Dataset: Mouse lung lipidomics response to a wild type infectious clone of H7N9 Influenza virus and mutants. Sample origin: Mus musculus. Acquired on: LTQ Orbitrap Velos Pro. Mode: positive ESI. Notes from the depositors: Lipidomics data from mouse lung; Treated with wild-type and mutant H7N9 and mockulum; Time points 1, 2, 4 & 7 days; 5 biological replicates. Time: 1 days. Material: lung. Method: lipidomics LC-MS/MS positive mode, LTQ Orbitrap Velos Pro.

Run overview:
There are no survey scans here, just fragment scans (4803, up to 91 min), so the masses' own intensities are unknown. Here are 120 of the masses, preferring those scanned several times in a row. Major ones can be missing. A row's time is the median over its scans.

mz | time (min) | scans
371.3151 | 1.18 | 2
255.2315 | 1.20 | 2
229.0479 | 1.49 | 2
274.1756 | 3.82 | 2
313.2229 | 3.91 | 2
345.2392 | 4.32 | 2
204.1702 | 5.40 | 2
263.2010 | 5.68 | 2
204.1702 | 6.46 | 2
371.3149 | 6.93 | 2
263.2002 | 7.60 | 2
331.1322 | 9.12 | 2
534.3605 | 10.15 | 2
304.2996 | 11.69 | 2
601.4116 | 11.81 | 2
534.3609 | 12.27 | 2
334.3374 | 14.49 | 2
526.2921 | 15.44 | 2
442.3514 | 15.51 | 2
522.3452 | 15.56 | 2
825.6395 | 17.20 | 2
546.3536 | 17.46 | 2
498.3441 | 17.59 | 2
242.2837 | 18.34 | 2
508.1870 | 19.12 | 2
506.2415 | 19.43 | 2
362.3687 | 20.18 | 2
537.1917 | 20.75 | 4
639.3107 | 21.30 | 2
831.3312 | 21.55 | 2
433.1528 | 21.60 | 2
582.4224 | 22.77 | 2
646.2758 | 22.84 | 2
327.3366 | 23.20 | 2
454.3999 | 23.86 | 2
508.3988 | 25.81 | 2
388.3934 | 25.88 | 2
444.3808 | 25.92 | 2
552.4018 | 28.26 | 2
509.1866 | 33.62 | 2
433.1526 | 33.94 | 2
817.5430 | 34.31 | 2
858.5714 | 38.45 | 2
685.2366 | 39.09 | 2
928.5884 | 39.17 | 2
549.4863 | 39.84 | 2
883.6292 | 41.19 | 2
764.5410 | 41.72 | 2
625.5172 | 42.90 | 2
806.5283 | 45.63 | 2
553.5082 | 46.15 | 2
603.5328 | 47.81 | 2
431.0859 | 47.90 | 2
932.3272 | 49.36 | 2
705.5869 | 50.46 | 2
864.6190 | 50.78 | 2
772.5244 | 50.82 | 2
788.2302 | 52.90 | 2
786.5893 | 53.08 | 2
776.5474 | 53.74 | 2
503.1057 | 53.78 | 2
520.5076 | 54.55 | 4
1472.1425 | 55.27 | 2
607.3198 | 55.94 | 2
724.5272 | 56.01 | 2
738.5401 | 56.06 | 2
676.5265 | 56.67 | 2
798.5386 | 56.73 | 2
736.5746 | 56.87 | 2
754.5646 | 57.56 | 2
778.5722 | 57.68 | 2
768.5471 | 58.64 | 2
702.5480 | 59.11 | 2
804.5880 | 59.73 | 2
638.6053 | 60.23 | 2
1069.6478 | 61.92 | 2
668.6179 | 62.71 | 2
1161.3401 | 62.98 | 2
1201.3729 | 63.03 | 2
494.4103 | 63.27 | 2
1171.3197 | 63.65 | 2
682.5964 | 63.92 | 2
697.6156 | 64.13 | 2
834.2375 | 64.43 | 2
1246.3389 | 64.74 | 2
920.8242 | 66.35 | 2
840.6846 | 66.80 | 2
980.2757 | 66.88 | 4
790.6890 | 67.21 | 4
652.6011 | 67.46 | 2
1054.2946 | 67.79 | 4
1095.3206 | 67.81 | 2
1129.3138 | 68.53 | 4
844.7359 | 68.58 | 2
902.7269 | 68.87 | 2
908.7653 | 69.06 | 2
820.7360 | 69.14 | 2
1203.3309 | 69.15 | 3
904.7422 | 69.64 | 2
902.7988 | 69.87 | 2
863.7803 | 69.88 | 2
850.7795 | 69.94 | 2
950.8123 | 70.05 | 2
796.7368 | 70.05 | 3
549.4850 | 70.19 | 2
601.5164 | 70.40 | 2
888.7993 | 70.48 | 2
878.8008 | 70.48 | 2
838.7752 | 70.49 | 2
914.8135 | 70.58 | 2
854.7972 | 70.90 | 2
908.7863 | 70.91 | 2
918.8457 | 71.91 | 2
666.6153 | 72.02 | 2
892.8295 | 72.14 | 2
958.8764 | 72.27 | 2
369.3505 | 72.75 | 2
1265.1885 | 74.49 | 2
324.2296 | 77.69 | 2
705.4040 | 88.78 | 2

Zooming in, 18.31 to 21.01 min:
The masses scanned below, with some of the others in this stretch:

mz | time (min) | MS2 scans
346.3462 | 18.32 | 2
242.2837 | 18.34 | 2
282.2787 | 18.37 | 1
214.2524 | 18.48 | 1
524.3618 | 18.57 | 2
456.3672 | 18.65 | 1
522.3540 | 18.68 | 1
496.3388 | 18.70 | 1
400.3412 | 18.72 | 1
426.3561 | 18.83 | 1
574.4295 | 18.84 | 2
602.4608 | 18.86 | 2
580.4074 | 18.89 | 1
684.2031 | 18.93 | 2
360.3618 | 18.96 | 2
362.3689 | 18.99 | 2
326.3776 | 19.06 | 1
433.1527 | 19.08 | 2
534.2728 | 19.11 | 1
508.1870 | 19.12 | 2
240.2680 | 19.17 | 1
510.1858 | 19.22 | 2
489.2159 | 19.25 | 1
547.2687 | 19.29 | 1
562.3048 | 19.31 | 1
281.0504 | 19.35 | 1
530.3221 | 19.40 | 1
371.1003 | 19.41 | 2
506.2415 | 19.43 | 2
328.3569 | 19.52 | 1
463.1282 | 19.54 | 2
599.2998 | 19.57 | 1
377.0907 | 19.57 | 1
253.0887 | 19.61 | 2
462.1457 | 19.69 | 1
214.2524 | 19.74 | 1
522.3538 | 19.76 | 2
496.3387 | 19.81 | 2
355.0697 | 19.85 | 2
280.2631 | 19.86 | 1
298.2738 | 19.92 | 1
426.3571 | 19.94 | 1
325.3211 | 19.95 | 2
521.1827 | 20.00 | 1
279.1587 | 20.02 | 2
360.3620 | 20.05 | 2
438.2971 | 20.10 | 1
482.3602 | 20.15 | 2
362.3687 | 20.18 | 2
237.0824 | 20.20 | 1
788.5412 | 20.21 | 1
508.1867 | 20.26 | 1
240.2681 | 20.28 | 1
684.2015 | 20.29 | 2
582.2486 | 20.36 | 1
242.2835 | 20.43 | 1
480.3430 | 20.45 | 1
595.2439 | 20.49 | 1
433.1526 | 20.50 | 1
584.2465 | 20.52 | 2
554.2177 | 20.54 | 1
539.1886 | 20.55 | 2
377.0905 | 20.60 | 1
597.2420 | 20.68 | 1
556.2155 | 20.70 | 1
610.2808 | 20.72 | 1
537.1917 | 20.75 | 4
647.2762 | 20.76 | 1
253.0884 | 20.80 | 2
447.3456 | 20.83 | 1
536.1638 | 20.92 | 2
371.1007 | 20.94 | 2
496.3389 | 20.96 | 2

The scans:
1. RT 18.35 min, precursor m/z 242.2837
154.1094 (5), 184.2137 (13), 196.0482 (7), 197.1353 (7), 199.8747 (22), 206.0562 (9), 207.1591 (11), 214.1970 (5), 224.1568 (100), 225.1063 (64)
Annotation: Ion formula probably C16H36N+. Much of the strong signal is not assigned to this ion.

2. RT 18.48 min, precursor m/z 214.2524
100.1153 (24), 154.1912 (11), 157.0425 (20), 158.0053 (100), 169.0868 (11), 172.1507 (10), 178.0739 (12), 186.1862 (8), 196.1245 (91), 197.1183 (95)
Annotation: Ion formula probably C14H32N+. Much of the strong signal is not assigned to this ion.

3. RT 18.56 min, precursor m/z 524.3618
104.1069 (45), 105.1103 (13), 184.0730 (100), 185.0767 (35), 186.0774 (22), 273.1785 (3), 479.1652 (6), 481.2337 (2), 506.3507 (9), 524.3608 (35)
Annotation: Ion formula probably C26H53NO7P+. Estimated probability 0.89. Likely class: Glycerophospholipids. The selected precursor is its M+2 isotope peak.

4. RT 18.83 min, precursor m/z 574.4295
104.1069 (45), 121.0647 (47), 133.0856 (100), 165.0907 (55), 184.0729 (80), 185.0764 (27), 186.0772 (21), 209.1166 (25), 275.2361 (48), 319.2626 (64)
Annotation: By mass alone: 121.0647 C8H9O+, 104.1069 C5H14NO+. Possible markers: 104.1069 (choline).

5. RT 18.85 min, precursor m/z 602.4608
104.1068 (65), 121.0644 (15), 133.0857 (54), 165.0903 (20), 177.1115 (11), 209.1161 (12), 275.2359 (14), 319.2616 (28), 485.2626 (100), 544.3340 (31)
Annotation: By mass alone: 133.0857 C6H13O3+, 104.1068 C5H14NO+. Possible markers: 133.0857 (polyethylene glycol unit), 104.1068 (choline).

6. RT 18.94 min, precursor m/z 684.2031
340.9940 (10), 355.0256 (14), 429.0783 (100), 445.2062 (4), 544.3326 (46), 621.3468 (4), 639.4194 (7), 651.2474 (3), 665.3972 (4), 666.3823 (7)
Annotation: Reads as siloxane background ion. This scan alone may not settle the call. Estimated probability 0.93.

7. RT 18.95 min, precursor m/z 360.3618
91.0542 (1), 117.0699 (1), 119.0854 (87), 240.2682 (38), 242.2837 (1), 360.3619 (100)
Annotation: The ion is C25H46N+. Estimated probability 1.00. Likely class: Benzene and substituted derivatives.
Assigned peaks:
119.0854 C9H11+
240.2682 C16H34N+
360.3619 C25H46N+ (precursor)

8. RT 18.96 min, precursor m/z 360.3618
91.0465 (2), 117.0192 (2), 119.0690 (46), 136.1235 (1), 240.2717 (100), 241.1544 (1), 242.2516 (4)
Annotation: Ion formula probably C25H46N+. Much of the strong signal is not assigned to this ion.

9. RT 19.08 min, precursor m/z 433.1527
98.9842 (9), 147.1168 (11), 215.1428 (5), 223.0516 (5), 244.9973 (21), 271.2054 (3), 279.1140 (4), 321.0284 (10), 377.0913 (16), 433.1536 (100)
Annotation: Precursor loses C4H8 to 377.0913. By mass alone: 147.1168 C11H15+. Ranked ion formulas (unconfirmed): C24H27NaO4P+ 0.15.

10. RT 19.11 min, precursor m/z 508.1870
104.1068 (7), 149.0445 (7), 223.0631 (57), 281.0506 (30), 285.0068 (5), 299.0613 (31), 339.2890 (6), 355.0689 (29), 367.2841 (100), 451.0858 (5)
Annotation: By mass alone: 149.0445 C5H9O5+, 104.1068 C5H14NO+.

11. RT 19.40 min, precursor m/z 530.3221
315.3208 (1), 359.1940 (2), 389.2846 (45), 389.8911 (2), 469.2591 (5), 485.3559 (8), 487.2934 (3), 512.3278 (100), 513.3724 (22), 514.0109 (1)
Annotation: The ion is C27H49NO7P+. This scan alone may not settle the call. Much of the strong signal is not assigned to this ion.

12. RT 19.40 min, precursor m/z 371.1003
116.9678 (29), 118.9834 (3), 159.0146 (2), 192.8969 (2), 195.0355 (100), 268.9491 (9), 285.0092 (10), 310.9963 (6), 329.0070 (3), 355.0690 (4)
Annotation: Reads as siloxane background ion. This scan alone may not settle the call. Estimated probability 0.93.

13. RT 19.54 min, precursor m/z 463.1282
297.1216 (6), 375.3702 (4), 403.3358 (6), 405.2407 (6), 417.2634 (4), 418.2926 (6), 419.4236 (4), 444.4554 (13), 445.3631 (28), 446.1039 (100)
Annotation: Precursor loses NH3 to 446.1039. Ranked ion formulas (unconfirmed): C28H19N2O5+ 0.33; C16H23N4O12+ 0.17.

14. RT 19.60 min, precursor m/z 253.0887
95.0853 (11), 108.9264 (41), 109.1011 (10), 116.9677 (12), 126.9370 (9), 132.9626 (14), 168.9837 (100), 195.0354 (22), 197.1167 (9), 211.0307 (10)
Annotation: By mass alone: 109.1011 C8H13+, 95.0853 C7H11+.

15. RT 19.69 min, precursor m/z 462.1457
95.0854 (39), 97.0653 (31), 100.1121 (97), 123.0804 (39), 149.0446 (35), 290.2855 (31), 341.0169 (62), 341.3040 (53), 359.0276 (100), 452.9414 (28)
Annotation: By mass alone: 123.0804 C8H11O+, 100.1121 C6H14N+, 97.0653 C6H9O+, 95.0854 C7H11+.

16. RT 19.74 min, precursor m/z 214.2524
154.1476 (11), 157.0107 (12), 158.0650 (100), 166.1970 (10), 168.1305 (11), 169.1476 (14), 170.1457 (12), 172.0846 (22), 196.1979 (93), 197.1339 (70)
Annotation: Ion formula probably C14H32N+. Much of the strong signal is not assigned to this ion.

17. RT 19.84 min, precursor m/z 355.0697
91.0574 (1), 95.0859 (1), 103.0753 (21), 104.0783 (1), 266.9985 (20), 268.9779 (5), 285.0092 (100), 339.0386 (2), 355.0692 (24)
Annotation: Reads as siloxane background ion. Estimated probability 0.95.

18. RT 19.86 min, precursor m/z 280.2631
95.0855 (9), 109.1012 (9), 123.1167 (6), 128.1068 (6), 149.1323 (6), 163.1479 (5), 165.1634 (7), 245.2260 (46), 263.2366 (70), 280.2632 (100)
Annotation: The ion is C18H34NO+. Estimated probability 1.00. Likely class: Fatty Acyls.
Assigned peaks:
95.0855 C7H11+
109.1012 C8H13+
123.1167 C9H15+
128.1068 C7H14NO+
149.1323 C11H17+
163.1479 C12H19+
165.1634 C12H21+
245.2260 C18H29+
263.2366 C18H31O+
280.2632 C18H34NO+ (precursor)

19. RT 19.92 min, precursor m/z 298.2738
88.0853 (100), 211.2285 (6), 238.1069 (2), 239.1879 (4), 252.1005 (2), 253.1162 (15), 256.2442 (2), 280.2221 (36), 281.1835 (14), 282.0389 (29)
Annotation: Ion formula probably C18H36NO2+. Much of the strong signal is not assigned to this ion.

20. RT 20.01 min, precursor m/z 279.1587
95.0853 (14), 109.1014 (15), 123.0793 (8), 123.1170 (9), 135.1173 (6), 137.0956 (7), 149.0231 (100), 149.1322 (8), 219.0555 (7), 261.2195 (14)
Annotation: Ion C16H23O4+, likely [M+H]+ of C16H22O4; structure open. Estimated probability 0.96. Likely class: Benzene and substituted derivatives.
Candidates for C16H22O4 [M+H]+, with the chance of each:
Dibutyl phthalate, CCCCOC(=O)c1ccccc1C(=O)OCCCC 0.20
Diisobutyl phthalate, CC(C)COC(=O)c1ccccc1C(=O)OCC(C)C 0.11
MEHP, CCCCC(CC)COC(=O)c1ccccc1C(=O)O 0.06
Octyl hydrogen phthalate, CCCCCCCCOC(=O)c1ccccc1C(=O)O 0.04
not listed 0.59
Assigned peaks:
95.0853 C7H11+
109.1014 C8H13+
123.1170 C9H15+
135.1173 C10H15+
137.0956 C9H13O+
149.0231 C8H5O3+
149.1322 C11H17+

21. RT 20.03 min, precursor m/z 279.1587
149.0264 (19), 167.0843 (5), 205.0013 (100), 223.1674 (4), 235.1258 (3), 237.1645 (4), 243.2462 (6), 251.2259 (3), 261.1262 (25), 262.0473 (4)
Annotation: The ion is C16H23O4+. This scan alone may not settle the call. Much of the strong signal is not assigned to this ion.

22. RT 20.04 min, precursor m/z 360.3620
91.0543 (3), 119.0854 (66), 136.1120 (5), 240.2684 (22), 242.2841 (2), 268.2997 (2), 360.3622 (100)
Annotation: The ion is C25H46N+. Estimated probability 1.00. Likely class: Benzene and substituted derivatives.
Assigned peaks:
91.0543 C7H7+
119.0854 C9H11+
136.1120 C9H14N+
240.2684 C16H34N+
360.3622 C25H46N+ (precursor)

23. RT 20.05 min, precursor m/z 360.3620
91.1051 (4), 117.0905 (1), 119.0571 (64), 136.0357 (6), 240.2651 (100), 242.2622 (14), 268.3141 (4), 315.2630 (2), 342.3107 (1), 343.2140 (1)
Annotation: Ion formula probably C25H46N+.

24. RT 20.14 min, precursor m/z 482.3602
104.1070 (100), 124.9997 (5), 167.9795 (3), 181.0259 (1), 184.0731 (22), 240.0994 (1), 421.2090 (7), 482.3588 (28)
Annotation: Likely the lipid LPC O-16:0 (C24H52NO6P, [M+H]+). Estimated probability 0.83.
Assigned peaks:
104.1070 C5H14NO+
124.9997 C2H6O4P+
184.0731 C5H15NO4P+
482.3588 C24H53NO6P+ (precursor)

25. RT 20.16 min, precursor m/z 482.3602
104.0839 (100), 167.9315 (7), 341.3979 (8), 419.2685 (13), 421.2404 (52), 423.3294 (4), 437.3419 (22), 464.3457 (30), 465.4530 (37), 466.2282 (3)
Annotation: The ion is C24H53NO6P+. This scan alone may not settle the call.

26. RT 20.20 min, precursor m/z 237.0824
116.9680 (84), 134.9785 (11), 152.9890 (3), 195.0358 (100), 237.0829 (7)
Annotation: Reads as inorganic or metal-containing ion. Estimated probability 0.93.

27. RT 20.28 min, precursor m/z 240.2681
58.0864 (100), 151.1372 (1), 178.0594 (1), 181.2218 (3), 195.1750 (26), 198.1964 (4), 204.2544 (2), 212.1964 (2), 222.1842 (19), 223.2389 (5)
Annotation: Ion formula probably C16H34N+. Much of the strong signal is not assigned to this ion.

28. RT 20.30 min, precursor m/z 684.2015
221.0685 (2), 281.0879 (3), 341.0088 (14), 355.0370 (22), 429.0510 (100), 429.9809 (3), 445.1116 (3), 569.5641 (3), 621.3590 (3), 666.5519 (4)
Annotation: Reads as siloxane background ion. This scan alone may not settle the call. Estimated probability 0.93.

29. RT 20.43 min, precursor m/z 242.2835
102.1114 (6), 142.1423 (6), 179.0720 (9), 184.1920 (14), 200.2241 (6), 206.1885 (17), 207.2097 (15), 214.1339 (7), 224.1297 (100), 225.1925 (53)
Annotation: Ion formula probably C16H36N+. Much of the strong signal is not assigned to this ion.

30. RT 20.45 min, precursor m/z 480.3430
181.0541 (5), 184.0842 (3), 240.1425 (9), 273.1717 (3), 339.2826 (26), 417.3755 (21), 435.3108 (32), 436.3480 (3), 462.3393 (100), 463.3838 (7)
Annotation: The ion is C24H51NO6P+. This scan alone may not settle the call.

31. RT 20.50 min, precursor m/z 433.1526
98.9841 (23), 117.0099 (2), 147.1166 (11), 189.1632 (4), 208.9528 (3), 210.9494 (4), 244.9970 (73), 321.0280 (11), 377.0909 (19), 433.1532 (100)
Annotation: Precursor loses C4H8 to 377.0909. By mass alone: 147.1166 C11H15+.

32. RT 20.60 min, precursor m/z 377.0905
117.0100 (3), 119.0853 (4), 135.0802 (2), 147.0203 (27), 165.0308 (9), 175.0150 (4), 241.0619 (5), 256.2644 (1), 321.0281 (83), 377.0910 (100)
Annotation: Probably not a sample metabolite as such: calcium adduct ion, CaC17H21O7+. Estimated probability 0.78.

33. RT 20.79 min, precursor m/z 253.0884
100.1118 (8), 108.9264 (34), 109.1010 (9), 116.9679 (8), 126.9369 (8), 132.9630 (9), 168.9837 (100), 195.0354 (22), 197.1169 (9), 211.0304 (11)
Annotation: By mass alone: 109.1010 C8H13+.

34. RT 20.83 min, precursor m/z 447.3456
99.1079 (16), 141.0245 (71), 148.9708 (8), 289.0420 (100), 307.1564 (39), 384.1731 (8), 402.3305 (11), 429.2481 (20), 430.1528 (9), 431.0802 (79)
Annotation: Ion formula probably C28H47O4+. Much of the strong signal is not assigned to this ion.

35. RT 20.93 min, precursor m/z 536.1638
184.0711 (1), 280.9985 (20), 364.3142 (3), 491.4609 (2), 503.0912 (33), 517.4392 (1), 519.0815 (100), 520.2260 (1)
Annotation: Reads as siloxane background ion. This scan alone may not settle the call. Estimated probability 0.93.

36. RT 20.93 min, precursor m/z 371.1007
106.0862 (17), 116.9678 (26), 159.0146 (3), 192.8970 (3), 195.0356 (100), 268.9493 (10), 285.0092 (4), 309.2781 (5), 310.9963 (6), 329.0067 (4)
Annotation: Reads as siloxane background ion. This scan alone may not settle the call. Estimated probability 0.93.

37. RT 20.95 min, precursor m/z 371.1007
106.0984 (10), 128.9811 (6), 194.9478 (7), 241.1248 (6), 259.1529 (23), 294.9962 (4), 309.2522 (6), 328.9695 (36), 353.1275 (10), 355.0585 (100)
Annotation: Reads as siloxane background ion. This scan alone may not settle the call. Estimated probability 0.93.

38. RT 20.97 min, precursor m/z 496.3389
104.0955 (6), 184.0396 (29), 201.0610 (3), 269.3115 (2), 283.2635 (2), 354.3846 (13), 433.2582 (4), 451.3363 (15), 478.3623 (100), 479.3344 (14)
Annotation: The ion is C24H51NO7P+. This scan alone may not settle the call. Much of the strong signal is not assigned to this ion.

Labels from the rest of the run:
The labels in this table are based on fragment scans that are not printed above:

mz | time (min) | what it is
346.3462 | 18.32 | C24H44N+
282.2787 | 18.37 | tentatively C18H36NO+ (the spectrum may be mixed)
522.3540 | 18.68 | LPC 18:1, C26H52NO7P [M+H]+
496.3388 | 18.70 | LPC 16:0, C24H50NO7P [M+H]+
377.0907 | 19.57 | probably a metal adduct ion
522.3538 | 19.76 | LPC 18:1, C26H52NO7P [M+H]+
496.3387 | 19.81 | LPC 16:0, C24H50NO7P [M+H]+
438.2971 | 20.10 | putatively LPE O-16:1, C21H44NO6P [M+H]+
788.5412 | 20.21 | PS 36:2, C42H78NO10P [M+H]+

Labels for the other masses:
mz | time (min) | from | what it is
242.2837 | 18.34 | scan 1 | tentatively C16H36N+ (the spectrum may be mixed)
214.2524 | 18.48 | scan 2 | tentatively C14H32N+ (the spectrum may be mixed)
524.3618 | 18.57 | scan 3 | perhaps an isotope peak of C26H53NO7P+
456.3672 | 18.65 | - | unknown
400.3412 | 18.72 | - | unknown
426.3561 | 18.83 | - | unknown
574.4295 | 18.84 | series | likely a PEG-type polymer or detergent, one of a series 44.026 Da apart in neutral mass
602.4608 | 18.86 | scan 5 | unknown
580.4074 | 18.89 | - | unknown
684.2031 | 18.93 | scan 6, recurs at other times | probably a siloxane background ion (perhaps background, or a peak's tail)
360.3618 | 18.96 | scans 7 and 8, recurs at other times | C25H46N+ (perhaps background, or a peak's tail)
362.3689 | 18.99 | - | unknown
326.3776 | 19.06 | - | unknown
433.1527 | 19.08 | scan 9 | unknown
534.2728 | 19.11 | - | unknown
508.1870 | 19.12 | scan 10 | unknown
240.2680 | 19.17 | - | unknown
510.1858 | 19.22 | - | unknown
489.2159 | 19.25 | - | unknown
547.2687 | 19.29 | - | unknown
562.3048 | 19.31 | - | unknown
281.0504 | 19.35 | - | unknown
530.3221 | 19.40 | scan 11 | probably C27H49NO7P+ (the spectrum may be mixed)
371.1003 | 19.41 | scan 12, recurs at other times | probably a siloxane background ion (perhaps background, or a peak's tail)
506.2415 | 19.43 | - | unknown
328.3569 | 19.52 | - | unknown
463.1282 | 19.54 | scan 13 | unknown
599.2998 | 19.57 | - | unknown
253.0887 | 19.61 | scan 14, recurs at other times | unknown (perhaps background, or a peak's tail)
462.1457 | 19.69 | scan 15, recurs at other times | unknown (perhaps background, or a peak's tail)
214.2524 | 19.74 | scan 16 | tentatively C14H32N+ (the spectrum may be mixed)
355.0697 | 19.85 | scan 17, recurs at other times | probably a siloxane background ion (perhaps background, or a peak's tail)
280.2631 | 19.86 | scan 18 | C18H34NO+
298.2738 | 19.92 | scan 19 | tentatively C18H36NO2+ (the spectrum may be mixed)
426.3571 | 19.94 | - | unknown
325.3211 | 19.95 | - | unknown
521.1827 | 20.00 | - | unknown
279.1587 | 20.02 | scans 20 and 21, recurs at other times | probably C16H22O4 [M+H]+ (perhaps background, or a peak's tail)
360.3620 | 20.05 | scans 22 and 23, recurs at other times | C25H46N+ (perhaps background, or a peak's tail)
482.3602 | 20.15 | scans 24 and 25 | likely LPC O-16:0, C24H52NO6P [M+H]+
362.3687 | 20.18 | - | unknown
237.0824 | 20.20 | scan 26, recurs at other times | probably an inorganic or metal-containing ion (perhaps background, or a peak's tail)
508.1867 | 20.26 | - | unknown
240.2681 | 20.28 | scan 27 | tentatively C16H34N+ (the spectrum may be mixed)
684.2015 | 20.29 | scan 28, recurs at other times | probably a siloxane background ion (perhaps background, or a peak's tail)
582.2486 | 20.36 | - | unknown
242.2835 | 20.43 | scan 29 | tentatively C16H36N+ (the spectrum may be mixed)
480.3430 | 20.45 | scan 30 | probably C24H51NO6P+
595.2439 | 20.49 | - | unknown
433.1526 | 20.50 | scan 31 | unknown
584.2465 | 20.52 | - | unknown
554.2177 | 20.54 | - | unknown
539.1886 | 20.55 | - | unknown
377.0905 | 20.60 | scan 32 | probably a calcium adduct ion
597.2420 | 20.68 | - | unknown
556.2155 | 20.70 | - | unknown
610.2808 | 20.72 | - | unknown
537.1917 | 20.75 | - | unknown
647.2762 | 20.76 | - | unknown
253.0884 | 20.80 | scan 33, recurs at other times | unknown (perhaps background, or a peak's tail)
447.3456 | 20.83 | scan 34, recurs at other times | tentatively C28H47O4+ (the spectrum may be mixed) (perhaps background, or a peak's tail)
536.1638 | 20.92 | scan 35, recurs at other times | probably a siloxane background ion (perhaps background, or a peak's tail)
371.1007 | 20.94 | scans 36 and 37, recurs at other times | probably a siloxane background ion (perhaps background, or a peak's tail)
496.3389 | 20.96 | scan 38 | probably C24H51NO7P+ (the spectrum may be mixed)